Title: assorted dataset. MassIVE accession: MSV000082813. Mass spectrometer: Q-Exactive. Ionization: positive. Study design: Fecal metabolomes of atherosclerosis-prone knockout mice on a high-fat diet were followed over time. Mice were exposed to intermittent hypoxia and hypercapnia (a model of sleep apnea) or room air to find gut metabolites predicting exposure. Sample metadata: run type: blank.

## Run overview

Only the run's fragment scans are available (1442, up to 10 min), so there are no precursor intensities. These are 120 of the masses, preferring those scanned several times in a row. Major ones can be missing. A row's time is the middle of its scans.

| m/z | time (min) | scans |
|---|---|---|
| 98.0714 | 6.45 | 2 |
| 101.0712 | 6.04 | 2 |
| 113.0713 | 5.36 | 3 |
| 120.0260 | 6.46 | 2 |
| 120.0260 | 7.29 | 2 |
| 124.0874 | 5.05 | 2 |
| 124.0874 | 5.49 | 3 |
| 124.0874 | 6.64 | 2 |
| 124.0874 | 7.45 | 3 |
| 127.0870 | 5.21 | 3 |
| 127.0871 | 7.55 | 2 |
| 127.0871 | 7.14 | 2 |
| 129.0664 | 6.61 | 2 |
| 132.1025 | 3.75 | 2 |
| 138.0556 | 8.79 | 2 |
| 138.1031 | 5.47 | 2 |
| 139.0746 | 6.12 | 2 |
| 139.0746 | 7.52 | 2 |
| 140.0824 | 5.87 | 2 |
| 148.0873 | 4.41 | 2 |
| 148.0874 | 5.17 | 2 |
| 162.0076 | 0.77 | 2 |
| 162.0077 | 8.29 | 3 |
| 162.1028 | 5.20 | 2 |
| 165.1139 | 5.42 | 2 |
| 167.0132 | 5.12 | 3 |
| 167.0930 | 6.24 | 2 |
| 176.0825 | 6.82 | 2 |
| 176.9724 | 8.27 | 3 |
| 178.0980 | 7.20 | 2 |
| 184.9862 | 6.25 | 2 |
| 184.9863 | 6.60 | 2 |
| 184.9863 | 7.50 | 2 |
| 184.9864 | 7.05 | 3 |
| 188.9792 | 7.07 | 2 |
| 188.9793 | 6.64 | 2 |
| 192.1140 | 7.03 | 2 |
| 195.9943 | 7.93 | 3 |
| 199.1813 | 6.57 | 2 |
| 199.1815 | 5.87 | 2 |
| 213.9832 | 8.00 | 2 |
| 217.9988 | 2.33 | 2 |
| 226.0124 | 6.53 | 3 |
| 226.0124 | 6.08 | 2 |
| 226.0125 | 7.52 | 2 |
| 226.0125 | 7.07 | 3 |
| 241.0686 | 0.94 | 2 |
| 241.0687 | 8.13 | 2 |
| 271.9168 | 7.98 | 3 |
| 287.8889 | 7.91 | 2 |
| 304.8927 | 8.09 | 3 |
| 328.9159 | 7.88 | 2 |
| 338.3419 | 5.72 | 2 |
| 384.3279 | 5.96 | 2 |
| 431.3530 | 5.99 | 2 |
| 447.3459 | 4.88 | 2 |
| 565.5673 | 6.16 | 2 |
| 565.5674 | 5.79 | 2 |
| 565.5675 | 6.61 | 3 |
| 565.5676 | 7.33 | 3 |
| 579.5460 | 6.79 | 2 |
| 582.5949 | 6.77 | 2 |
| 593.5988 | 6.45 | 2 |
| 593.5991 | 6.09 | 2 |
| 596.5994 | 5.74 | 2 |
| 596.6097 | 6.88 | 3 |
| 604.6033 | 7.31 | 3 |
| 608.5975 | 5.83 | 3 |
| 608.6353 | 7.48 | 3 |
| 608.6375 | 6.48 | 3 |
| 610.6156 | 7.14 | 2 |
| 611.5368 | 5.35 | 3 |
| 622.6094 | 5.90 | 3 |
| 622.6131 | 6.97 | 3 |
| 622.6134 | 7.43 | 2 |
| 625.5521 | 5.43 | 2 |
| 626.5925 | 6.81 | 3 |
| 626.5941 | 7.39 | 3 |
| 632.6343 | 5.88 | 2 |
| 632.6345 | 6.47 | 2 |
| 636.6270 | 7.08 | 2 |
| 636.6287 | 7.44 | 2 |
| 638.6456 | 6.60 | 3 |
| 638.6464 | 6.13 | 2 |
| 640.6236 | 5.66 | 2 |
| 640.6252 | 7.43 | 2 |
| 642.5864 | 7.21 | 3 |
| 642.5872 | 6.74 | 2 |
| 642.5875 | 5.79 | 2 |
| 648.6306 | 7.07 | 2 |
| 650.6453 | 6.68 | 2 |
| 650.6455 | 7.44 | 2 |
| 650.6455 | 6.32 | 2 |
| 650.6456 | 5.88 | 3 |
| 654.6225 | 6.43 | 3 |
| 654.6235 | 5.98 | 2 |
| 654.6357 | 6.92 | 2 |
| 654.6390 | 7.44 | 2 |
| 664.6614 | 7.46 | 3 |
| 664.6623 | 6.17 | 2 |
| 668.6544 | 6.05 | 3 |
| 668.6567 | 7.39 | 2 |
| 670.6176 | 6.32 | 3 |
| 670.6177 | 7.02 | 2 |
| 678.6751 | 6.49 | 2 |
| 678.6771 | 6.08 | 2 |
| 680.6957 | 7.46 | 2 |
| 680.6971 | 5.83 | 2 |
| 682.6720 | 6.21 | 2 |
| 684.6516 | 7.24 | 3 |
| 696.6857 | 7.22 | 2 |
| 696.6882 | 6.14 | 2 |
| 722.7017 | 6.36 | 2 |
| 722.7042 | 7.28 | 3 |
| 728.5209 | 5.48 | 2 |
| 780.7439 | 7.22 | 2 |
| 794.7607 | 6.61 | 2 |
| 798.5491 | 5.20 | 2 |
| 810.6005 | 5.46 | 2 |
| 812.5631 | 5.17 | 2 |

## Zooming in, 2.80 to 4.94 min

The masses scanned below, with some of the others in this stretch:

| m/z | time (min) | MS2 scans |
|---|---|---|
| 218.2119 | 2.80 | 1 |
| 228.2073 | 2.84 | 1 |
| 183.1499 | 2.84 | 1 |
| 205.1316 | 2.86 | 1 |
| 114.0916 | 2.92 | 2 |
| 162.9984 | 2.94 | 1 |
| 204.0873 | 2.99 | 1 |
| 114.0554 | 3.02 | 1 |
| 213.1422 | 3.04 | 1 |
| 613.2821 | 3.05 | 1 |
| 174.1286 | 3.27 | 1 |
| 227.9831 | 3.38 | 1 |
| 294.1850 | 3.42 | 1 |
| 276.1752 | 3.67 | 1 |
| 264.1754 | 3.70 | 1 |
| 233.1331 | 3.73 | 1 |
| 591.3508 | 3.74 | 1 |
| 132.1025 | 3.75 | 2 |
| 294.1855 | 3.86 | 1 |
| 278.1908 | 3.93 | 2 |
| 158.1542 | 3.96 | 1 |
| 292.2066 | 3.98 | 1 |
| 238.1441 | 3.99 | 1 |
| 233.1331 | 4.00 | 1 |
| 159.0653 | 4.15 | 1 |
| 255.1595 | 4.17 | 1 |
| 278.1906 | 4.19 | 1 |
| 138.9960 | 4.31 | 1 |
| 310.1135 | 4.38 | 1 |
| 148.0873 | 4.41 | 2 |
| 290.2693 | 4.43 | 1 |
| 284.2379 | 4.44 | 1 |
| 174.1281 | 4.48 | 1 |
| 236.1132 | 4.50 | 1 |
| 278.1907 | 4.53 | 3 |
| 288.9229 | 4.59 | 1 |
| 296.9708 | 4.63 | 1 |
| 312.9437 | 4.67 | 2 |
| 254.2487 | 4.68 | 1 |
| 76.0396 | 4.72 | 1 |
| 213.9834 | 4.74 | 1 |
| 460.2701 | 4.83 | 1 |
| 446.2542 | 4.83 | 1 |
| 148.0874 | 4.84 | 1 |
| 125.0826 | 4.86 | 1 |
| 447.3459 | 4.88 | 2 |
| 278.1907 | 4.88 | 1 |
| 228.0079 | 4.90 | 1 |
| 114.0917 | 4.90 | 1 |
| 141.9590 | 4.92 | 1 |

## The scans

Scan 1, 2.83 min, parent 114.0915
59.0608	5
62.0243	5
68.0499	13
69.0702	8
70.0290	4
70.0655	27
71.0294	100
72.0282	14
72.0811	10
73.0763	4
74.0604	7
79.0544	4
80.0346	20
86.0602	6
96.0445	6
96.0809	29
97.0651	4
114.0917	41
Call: Likely formula C6H11NO ([M+H]+, ion C6H12NO+).

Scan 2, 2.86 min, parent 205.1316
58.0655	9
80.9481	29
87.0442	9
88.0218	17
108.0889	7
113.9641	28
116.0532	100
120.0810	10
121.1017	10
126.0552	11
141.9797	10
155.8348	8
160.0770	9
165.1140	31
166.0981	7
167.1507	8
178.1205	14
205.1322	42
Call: Composition C10H18N2NaO+; not identified further. This ion alone may not settle the call. Some main peaks are unassigned, so the spectrum may be mixed.

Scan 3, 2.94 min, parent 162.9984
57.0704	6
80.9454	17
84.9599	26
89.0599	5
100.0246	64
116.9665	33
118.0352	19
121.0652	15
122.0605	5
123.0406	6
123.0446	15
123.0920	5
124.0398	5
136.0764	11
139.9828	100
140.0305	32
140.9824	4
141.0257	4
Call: Reads as inorganic or metal-containing ion.

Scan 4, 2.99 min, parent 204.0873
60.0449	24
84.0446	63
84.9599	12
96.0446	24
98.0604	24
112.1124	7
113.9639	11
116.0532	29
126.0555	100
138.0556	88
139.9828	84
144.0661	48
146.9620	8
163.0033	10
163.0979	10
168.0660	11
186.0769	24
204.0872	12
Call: Likely N-acetylglucosamine, CC(=O)NC1C(O)OC(CO)C(O)C1O or a close isomer (C8H15NO6, [M+H-H2O]+). Likely class: Organooxygen compounds. This scan alone may not settle the call.
Assigned peaks: 204.0872 = C8H14NO5+ (precursor); 186.0769 = C8H12NO4+ (H2O lost); 168.0660 = C8H10NO3+ (2 H2O lost); 144.0661 = C6H10NO3+ (C2H4O2 lost); 138.0556 = C7H8NO2+; 126.0555 = C6H8NO2+ (C2H6O3 lost); 98.0604 = C5H8NO+; 96.0446 = C5H6NO+; 84.0446 = C4H6NO+; 60.0449 = C2H6NO+
Candidates for C8H15NO6 [M+H-H2O]+, with the chance of each: N-acetylglucosamine, CC(=O)NC1C(O)OC(CO)C(O)C1O, p=0.41; N-Acetyl-D-Mannosamine, CC(=O)NC(C=O)C(O)C(O)C(O)CO, p=0.04; other, p=0.55

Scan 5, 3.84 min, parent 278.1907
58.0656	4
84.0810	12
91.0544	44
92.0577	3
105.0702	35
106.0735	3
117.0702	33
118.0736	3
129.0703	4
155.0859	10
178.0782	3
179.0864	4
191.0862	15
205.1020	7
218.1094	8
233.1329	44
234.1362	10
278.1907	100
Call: [M+H]+, C20H23N, CN(C)CCC=C1c2ccccc2CCc2ccccc21, Amitriptyline [level 2] No standard was run, so an isomer is possible. Compound class: Dibenzocycloheptenes.
Assigned peaks: 278.1907 = C20H24N+ (precursor); 233.1329 = C18H17+ (C2H7N lost); 218.1094 = C17H14+•; 205.1020 = C16H13+ from *C=C1c2ccccc2CCc2ccccc21; 191.0862 = C15H11+ (C5H13N lost); 179.0864 = C14H11+ (C6H13N lost); 155.0859 = C12H11+; 129.0703 = C10H9+; 117.0702 = C9H9+; 105.0702 = C8H9+; 91.0544 = C7H7+ benzyl/tropylium; 84.0810 = C5H10N+; 58.0656 = C3H8N+ dimethyliminium

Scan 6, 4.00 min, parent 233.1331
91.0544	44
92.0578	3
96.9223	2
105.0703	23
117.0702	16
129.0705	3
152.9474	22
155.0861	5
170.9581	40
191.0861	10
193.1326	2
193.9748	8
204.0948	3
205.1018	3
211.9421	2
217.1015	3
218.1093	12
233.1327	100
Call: Composition C18H17+; not identified further.
Assigned peaks: 233.1327 = C18H17+ (precursor); 218.1093 = C17H14+•; 217.1015 = C17H13+ (CH4 lost); 205.1018 = C16H13+ (C2H4 lost); 191.0861 = C15H11+ (C3H6 lost); 155.0861 = C12H11+ (C6H6 lost); 129.0705 = C10H9+; 117.0702 = C9H9+; 105.0703 = C8H9+; 91.0544 = C7H7+

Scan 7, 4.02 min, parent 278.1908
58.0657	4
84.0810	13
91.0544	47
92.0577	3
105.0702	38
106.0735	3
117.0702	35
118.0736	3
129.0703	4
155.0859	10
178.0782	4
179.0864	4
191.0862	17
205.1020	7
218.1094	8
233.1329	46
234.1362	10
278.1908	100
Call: Putatively Amitriptyline (C20H23N, [M+H]+): c1ccc2c(c1)C(=CCCN(C)C)c1ccccc1CC2. Belongs to Dibenzocycloheptenes.
Assigned peaks: 278.1908 = C20H24N+ (precursor); 233.1329 = C18H17+ (C2H7N lost); 218.1094 = C17H14+•; 205.1020 = C16H13+ from *C=C1c2ccccc2CCc2ccccc21; 191.0862 = C15H11+ (C5H13N lost); 179.0864 = C14H11+ (C6H13N lost); 155.0859 = C12H11+; 129.0703 = C10H9+; 117.0702 = C9H9+; 105.0702 = C8H9+; 91.0544 = C7H7+ benzyl/tropylium; 84.0810 = C5H10N+; 58.0657 = C3H8N+ dimethyliminium

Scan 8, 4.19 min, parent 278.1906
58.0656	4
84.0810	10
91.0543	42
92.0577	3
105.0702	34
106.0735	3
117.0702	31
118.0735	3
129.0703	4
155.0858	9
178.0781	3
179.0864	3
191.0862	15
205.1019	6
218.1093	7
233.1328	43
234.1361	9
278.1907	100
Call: [M+H]+ of Amitriptyline (C20H23N); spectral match. c1cccc2c1CCc1ccccc1C2=CCCN(C)C. Compound class: Benzenoids / Dibenzocycloheptenes.
Assigned peaks: 278.1907 = C20H24N+ (precursor); 233.1328 = C18H17+ (C2H7N lost); 218.1093 = C17H14+•; 205.1019 = C16H13+ from *C=C1c2ccccc2CCc2ccccc21; 191.0862 = C15H11+ (C5H13N lost); 179.0864 = C14H11+ (C6H13N lost); 155.0858 = C12H11+; 129.0703 = C10H9+; 117.0702 = C9H9+; 105.0702 = C8H9+; 91.0543 = C7H7+ benzyl/tropylium; 84.0810 = C5H10N+; 58.0656 = C3H8N+ dimethyliminium

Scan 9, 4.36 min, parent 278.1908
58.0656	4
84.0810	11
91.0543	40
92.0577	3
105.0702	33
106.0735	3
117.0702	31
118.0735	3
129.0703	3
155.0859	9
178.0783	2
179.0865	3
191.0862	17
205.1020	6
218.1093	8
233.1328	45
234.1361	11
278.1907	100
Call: [M+H]+, C20H23N, CN(C)CCC=C1c2ccccc2CCc2ccccc21, Amitriptyline [level 2]. (Dibenzocycloheptenes).
Assigned peaks: 278.1907 = C20H24N+ (precursor); 233.1328 = C18H17+ (C2H7N lost); 218.1093 = C17H14+•; 205.1020 = C16H13+ from *C=C1c2ccccc2CCc2ccccc21; 191.0862 = C15H11+ (C5H13N lost); 179.0865 = C14H11+ (C6H13N lost); 155.0859 = C12H11+; 129.0703 = C10H9+; 117.0702 = C9H9+; 105.0702 = C8H9+; 91.0543 = C7H7+ benzyl/tropylium; 84.0810 = C5H10N+; 58.0656 = C3H8N+ dimethyliminium

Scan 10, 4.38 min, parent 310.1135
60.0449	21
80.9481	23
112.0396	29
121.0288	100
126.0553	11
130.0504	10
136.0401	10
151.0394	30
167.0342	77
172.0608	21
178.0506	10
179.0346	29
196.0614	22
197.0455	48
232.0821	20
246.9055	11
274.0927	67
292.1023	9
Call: Likely N-acetylneuraminate, CC(=O)NC1C(O)CC(O)(C(=O)O)OC1C(O)C(O)CO or a close isomer (C11H19NO9, [M+H]+). Likely class: Organooxygen compounds.
Assigned peaks: 292.1023 = C11H18NO8+ (H2O lost); 274.0927 = C11H16NO7+ (2 H2O lost); 232.0821 = C9H14NO6+ (C2H6O3 lost); 197.0455 = C9H9O5+; 196.0614 = C9H10NO4+; 179.0346 = C9H7O4+; 178.0506 = C9H8NO3+; 172.0608 = C7H10NO4+; 167.0342 = C8H7O4+; 151.0394 = C8H7O3+; 136.0401 = C7H6NO2+; 130.0504 = C5H8NO3+; 126.0553 = C6H8NO2+; 121.0288 = C7H5O2+; 112.0396 = C5H6NO2+; 60.0449 = C2H6NO+
Candidates for C11H19NO9 [M+H]+, with the chance of each: N-acetylneuraminate, CC(=O)NC1C(O)CC(O)(C(=O)O)OC1C(O)C(O)CO, p=0.28; Aceneuramic acid, CC(=O)NC(C(O)CC(=O)C(=O)O)C(O)C(O)C(O)CO, p=0.06; CC(=O)NC1C(O)CC(O)(C(=O)O)OC(CO)C(O)C1O, p=0.05; other, p=0.61

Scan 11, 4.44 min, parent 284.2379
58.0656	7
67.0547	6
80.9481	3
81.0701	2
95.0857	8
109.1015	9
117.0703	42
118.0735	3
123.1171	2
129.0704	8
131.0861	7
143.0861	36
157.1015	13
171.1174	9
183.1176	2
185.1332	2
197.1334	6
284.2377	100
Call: Likely formula C20H29N ([M+H]+, ion C20H30N+).
Assigned peaks: 284.2377 = C20H30N+ (precursor); 197.1334 = C15H17+ (C5H13N lost); 185.1332 = C14H17+ (C6H13N lost); 183.1176 = C14H15+; 171.1174 = C13H15+; 157.1015 = C12H13+; 143.0861 = C11H11+; 131.0861 = C10H11+; 129.0704 = C10H9+; 123.1171 = C9H15+; 117.0703 = C9H9+; 109.1015 = C8H13+; 95.0857 = C7H11+; 81.0701 = C6H9+; 67.0547 = C5H7+; 58.0656 = C3H8N+
Candidates for C20H29N [M+H]+, with the chance of each: CN(C)CCC=C1c2ccccc2CCC2CCCCC12, p=0.28; other, p=0.72

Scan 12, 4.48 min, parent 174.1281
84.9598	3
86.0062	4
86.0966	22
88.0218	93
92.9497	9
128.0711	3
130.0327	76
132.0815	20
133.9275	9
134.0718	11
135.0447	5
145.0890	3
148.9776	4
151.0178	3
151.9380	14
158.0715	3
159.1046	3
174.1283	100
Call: Ion formula probably C12H16N+. The call may need more than this one scan. Some main peaks are unassigned, so the spectrum may be mixed.

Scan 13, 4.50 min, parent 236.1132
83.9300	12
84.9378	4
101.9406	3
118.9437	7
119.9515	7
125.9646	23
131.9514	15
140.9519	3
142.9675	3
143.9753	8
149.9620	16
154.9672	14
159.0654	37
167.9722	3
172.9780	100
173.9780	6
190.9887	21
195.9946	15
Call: Composition C9H18NO6+; not identified further. Some main peaks are unassigned, so the spectrum may be mixed.

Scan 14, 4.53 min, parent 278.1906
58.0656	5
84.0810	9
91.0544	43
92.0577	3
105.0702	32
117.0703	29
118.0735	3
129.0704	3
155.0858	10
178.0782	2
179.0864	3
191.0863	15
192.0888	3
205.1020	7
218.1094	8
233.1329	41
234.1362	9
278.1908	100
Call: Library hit: Amitriptyline; C20H23N; [M+H]+; CN(C)CCC=C1c2ccccc2CCc2ccccc21. Regioisomers cannot be ruled out by MS2. Belongs to Benzenoids / Dibenzocycloheptenes.
Assigned peaks: 278.1908 = C20H24N+ (precursor); 233.1329 = C18H17+ (C2H7N lost); 218.1094 = C17H14+•; 205.1020 = C16H13+ from *C=C1c2ccccc2CCc2ccccc21; 191.0863 = C15H11+ (C5H13N lost); 179.0864 = C14H11+ (C6H13N lost); 155.0858 = C12H11+; 129.0704 = C10H9+; 117.0703 = C9H9+; 105.0702 = C8H9+; 91.0544 = C7H7+ benzyl/tropylium; 84.0810 = C5H10N+; 58.0656 = C3H8N+ dimethyliminium

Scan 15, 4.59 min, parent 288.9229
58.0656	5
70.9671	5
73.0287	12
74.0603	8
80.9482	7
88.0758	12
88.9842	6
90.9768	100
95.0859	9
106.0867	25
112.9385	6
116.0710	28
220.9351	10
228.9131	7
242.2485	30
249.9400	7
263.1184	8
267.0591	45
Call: Fragments with one fitting formula: 88.0758 C4H10NO+, 74.0603 C3H8NO+, 73.0287 C3H5O2+, 58.0656 C3H8N+.

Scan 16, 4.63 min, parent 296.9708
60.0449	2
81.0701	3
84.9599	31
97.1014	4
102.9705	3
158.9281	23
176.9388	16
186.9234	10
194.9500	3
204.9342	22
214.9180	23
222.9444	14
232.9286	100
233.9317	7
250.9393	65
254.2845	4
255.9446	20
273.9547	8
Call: Reads as inorganic or metal-containing ion.

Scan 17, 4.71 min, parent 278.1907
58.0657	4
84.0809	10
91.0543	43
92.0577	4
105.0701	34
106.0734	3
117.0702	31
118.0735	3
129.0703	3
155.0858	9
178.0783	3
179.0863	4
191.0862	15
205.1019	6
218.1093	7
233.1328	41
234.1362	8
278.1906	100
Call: Composition C20H24N+; not identified further. Likely class: Dibenzocycloheptenes.
Assigned peaks: 278.1906 = C20H24N+ (precursor); 233.1328 = C18H17+ (C2H7N lost); 218.1093 = C17H14+•; 205.1019 = C16H13+ (C4H11N lost); 191.0862 = C15H11+ (C5H13N lost); 179.0863 = C14H11+ (C6H13N lost); 155.0858 = C12H11+; 129.0703 = C10H9+; 117.0702 = C9H9+; 105.0701 = C8H9+; 91.0543 = C7H7+; 84.0809 = C5H10N+; 58.0657 = C3H8N+

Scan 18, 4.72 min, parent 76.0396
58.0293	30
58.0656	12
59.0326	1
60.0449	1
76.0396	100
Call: Likely formula C2H5NO2 ([M+H]+, ion C2H6NO2+). Likely class: Carboxylic acids and derivatives.
Assigned peaks: 76.0396 = C2H6NO2+ (precursor); 58.0293 = C2H4NO+ (H2O lost)
Candidates for C2H5NO2 [M+H]+, with the chance of each: Glycine, NCC(=O)O, p=0.45; other, p=0.55

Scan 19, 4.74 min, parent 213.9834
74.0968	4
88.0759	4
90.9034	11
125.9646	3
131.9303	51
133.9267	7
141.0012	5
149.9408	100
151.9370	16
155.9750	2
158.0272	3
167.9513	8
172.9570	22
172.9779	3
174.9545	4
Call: Reads as inorganic or metal-containing ion.

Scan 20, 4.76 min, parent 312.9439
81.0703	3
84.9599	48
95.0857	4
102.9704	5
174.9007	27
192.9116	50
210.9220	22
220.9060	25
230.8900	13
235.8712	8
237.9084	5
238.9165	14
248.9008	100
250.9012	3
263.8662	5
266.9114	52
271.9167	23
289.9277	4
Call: Reads as inorganic or metal-containing ion.

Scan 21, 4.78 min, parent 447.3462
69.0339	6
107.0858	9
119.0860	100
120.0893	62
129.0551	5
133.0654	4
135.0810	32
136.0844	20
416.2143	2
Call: Ion formula probably C28H47O4+. This scan alone may not settle the call.
Assigned peaks: 135.0810 = C9H11O+; 133.0654 = C9H9O+; 129.0551 = C6H9O3+; 119.0860 = C9H11+; 107.0858 = C8H11+; 69.0339 = C4H5O+

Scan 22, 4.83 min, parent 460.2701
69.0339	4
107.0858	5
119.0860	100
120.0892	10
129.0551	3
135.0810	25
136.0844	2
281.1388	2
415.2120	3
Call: Likely formula C26H34O6 ([M+NH4]+, ion C26H38NO6+). This scan alone may not settle the call.
Assigned peaks: 135.0810 = C9H11O+; 119.0860 = C9H11+; 107.0858 = C8H11+

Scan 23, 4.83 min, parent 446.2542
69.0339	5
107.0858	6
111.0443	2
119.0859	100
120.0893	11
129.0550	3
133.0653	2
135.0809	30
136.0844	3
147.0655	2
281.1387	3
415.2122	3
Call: Likely formula C25H32O6 ([M+NH4]+, ion C25H36NO6+).
Assigned peaks: 135.0809 = C9H11O+; 119.0859 = C9H11+; 107.0858 = C8H11+; 69.0339 = C4H5O+
Candidates for C25H32O6 [M+NH4]+, with the chance of each: Cc1ccc(C2OC(C(O)CO)C3OC(c4ccc(C)c(C)c4)OC(C)C3O2)cc1C, p=0.13; Cc1ccc(C2OC3COC(c4ccc(C(C)C)cc4)OC3C(C(O)CO)O2)cc1C, p=0.09; Cc1ccc(C2OCC3OC(c4ccc(C(C)C)cc4)OC(C(O)CO)C3O2)cc1C, p=0.05; other, p=0.73

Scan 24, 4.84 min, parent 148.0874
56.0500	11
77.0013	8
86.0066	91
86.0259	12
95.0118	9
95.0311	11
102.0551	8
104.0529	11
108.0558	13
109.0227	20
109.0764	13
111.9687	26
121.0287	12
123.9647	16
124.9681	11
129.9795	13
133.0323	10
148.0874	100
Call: Ion formula probably C8H10N3+. The call may need more than this one scan. Some main peaks are unassigned, so the spectrum may be mixed.

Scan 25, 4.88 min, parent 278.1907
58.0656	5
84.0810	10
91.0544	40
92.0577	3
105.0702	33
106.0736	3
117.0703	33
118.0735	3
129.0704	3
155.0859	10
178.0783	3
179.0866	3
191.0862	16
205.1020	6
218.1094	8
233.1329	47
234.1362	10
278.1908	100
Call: C20H23N, seen as [M+H]+. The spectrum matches Amitriptyline, c1cccc2c1CCc1ccccc1C2=CCCN(C)C (MSI level 2). No standard was run, so an isomer is possible. Belongs to Dibenzocycloheptenes.
Assigned peaks: 278.1908 = C20H24N+ (precursor); 233.1329 = C18H17+ (C2H7N lost); 218.1094 = C17H14+•; 205.1020 = C16H13+ from *C=C1c2ccccc2CCc2ccccc21; 191.0862 = C15H11+ (C5H13N lost); 179.0866 = C14H11+ (C6H13N lost); 155.0859 = C12H11+; 129.0704 = C10H9+; 117.0703 = C9H9+; 105.0702 = C8H9+; 91.0544 = C7H7+ benzyl/tropylium; 84.0810 = C5H10N+; 58.0656 = C3H8N+ dimethyliminium

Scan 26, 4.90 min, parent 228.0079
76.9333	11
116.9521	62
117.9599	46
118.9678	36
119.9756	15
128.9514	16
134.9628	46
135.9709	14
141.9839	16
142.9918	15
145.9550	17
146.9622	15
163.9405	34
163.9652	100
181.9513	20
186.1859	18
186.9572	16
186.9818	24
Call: Reads as inorganic or metal-containing ion.

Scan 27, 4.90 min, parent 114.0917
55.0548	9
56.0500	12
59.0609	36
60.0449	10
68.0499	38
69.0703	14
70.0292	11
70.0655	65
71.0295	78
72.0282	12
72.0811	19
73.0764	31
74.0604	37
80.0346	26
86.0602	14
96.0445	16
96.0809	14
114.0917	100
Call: Likely formula C6H11NO ([M+H]+, ion C6H12NO+).
Assigned peaks: 114.0917 = C6H12NO+ (precursor); 96.0809 = C6H10N+ (H2O lost); 86.0602 = C4H8NO+ (C2H4 lost); 74.0604 = C3H8NO+ (C3H4 lost); 72.0811 = C4H10N+ (C2H2O lost); 70.0655 = C4H8N+ (C2H4O lost); 70.0292 = C3H4NO+ (C3H8 lost); 69.0703 = C5H9+ (CH3NO lost); 68.0499 = C4H6N+ (C2H6O lost); 60.0449 = C2H6NO+ (C4H6 lost); 56.0500 = C3H6N+ (C3H6O lost); 55.0548 = C4H7+ (C2H5NO lost)

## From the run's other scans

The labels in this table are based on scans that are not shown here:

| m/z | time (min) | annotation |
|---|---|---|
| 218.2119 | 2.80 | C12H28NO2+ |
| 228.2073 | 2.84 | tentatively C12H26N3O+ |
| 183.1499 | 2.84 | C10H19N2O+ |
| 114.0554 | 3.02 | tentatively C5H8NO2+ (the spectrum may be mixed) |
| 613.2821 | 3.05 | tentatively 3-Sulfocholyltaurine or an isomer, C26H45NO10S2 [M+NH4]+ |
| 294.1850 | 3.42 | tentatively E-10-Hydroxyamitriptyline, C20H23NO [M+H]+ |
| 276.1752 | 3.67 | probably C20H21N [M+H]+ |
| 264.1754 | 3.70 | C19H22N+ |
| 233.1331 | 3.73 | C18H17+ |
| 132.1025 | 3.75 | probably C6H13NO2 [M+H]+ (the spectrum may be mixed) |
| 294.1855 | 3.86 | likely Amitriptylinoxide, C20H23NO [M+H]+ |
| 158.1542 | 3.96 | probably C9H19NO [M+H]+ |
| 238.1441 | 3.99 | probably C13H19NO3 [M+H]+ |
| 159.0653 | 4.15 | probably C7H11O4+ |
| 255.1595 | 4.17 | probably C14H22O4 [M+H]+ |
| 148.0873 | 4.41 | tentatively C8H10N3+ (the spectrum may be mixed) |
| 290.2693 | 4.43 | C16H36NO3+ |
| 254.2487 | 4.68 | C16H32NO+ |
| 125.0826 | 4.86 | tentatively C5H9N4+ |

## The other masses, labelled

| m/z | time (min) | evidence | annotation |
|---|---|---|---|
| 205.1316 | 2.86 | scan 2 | probably C10H18N2NaO+ (the spectrum may be mixed) |
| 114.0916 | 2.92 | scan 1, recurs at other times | probably C6H11NO [M+H]+ (perhaps background, or a peak's tail) |
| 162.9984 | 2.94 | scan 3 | probably an inorganic or metal-containing ion |
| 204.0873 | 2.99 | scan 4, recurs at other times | likely N-acetylglucosamine or an isomer, C8H15NO6 [M+H-H2O]+ (perhaps background, or a peak's tail) |
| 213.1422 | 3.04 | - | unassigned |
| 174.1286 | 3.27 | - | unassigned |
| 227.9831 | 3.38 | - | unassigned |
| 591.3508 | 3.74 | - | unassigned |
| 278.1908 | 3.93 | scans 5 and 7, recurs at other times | putatively Amitriptyline, C20H23N [M+H]+ (perhaps background, or a peak's tail) |
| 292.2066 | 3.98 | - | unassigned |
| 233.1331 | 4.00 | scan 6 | C18H17+ |
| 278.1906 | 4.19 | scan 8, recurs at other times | putatively Amitriptyline, C20H23N [M+H]+ (perhaps background, or a peak's tail) |
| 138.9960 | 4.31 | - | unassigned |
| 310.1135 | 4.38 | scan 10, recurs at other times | likely N-acetylneuraminate or an isomer, C11H19NO9 [M+H]+ (perhaps background, or a peak's tail) |
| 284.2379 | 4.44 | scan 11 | probably C20H29N [M+H]+ |
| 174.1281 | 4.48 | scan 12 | tentatively C12H16N+ (the spectrum may be mixed) |
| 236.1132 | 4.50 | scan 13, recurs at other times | probably C9H18NO6+ (the spectrum may be mixed) (perhaps background, or a peak's tail) |
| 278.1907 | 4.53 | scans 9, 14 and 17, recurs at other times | putatively Amitriptyline, C20H23N [M+H]+ (perhaps background, or a peak's tail) |
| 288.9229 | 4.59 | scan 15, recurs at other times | unassigned (perhaps background, or a peak's tail) |
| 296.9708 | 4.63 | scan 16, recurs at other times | probably an inorganic or metal-containing ion (perhaps background, or a peak's tail) |
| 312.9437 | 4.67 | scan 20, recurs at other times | probably an inorganic or metal-containing ion (perhaps background, or a peak's tail) |
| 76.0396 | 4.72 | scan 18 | probably C2H5NO2 [M+H]+ |
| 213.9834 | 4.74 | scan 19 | probably an inorganic or metal-containing ion |
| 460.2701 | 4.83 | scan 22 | probably C26H34O6 [M+NH4]+ |
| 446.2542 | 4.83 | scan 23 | probably C25H32O6 [M+NH4]+ |
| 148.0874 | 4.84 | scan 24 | tentatively C8H10N3+ (the spectrum may be mixed) |
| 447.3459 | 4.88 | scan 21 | tentatively C28H47O4+ |
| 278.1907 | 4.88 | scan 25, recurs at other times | putatively Amitriptyline, C20H23N [M+H]+ (perhaps background, or a peak's tail) |
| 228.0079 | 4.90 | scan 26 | probably an inorganic or metal-containing ion |
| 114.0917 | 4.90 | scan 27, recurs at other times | probably C6H11NO [M+H]+ (perhaps background, or a peak's tail) |
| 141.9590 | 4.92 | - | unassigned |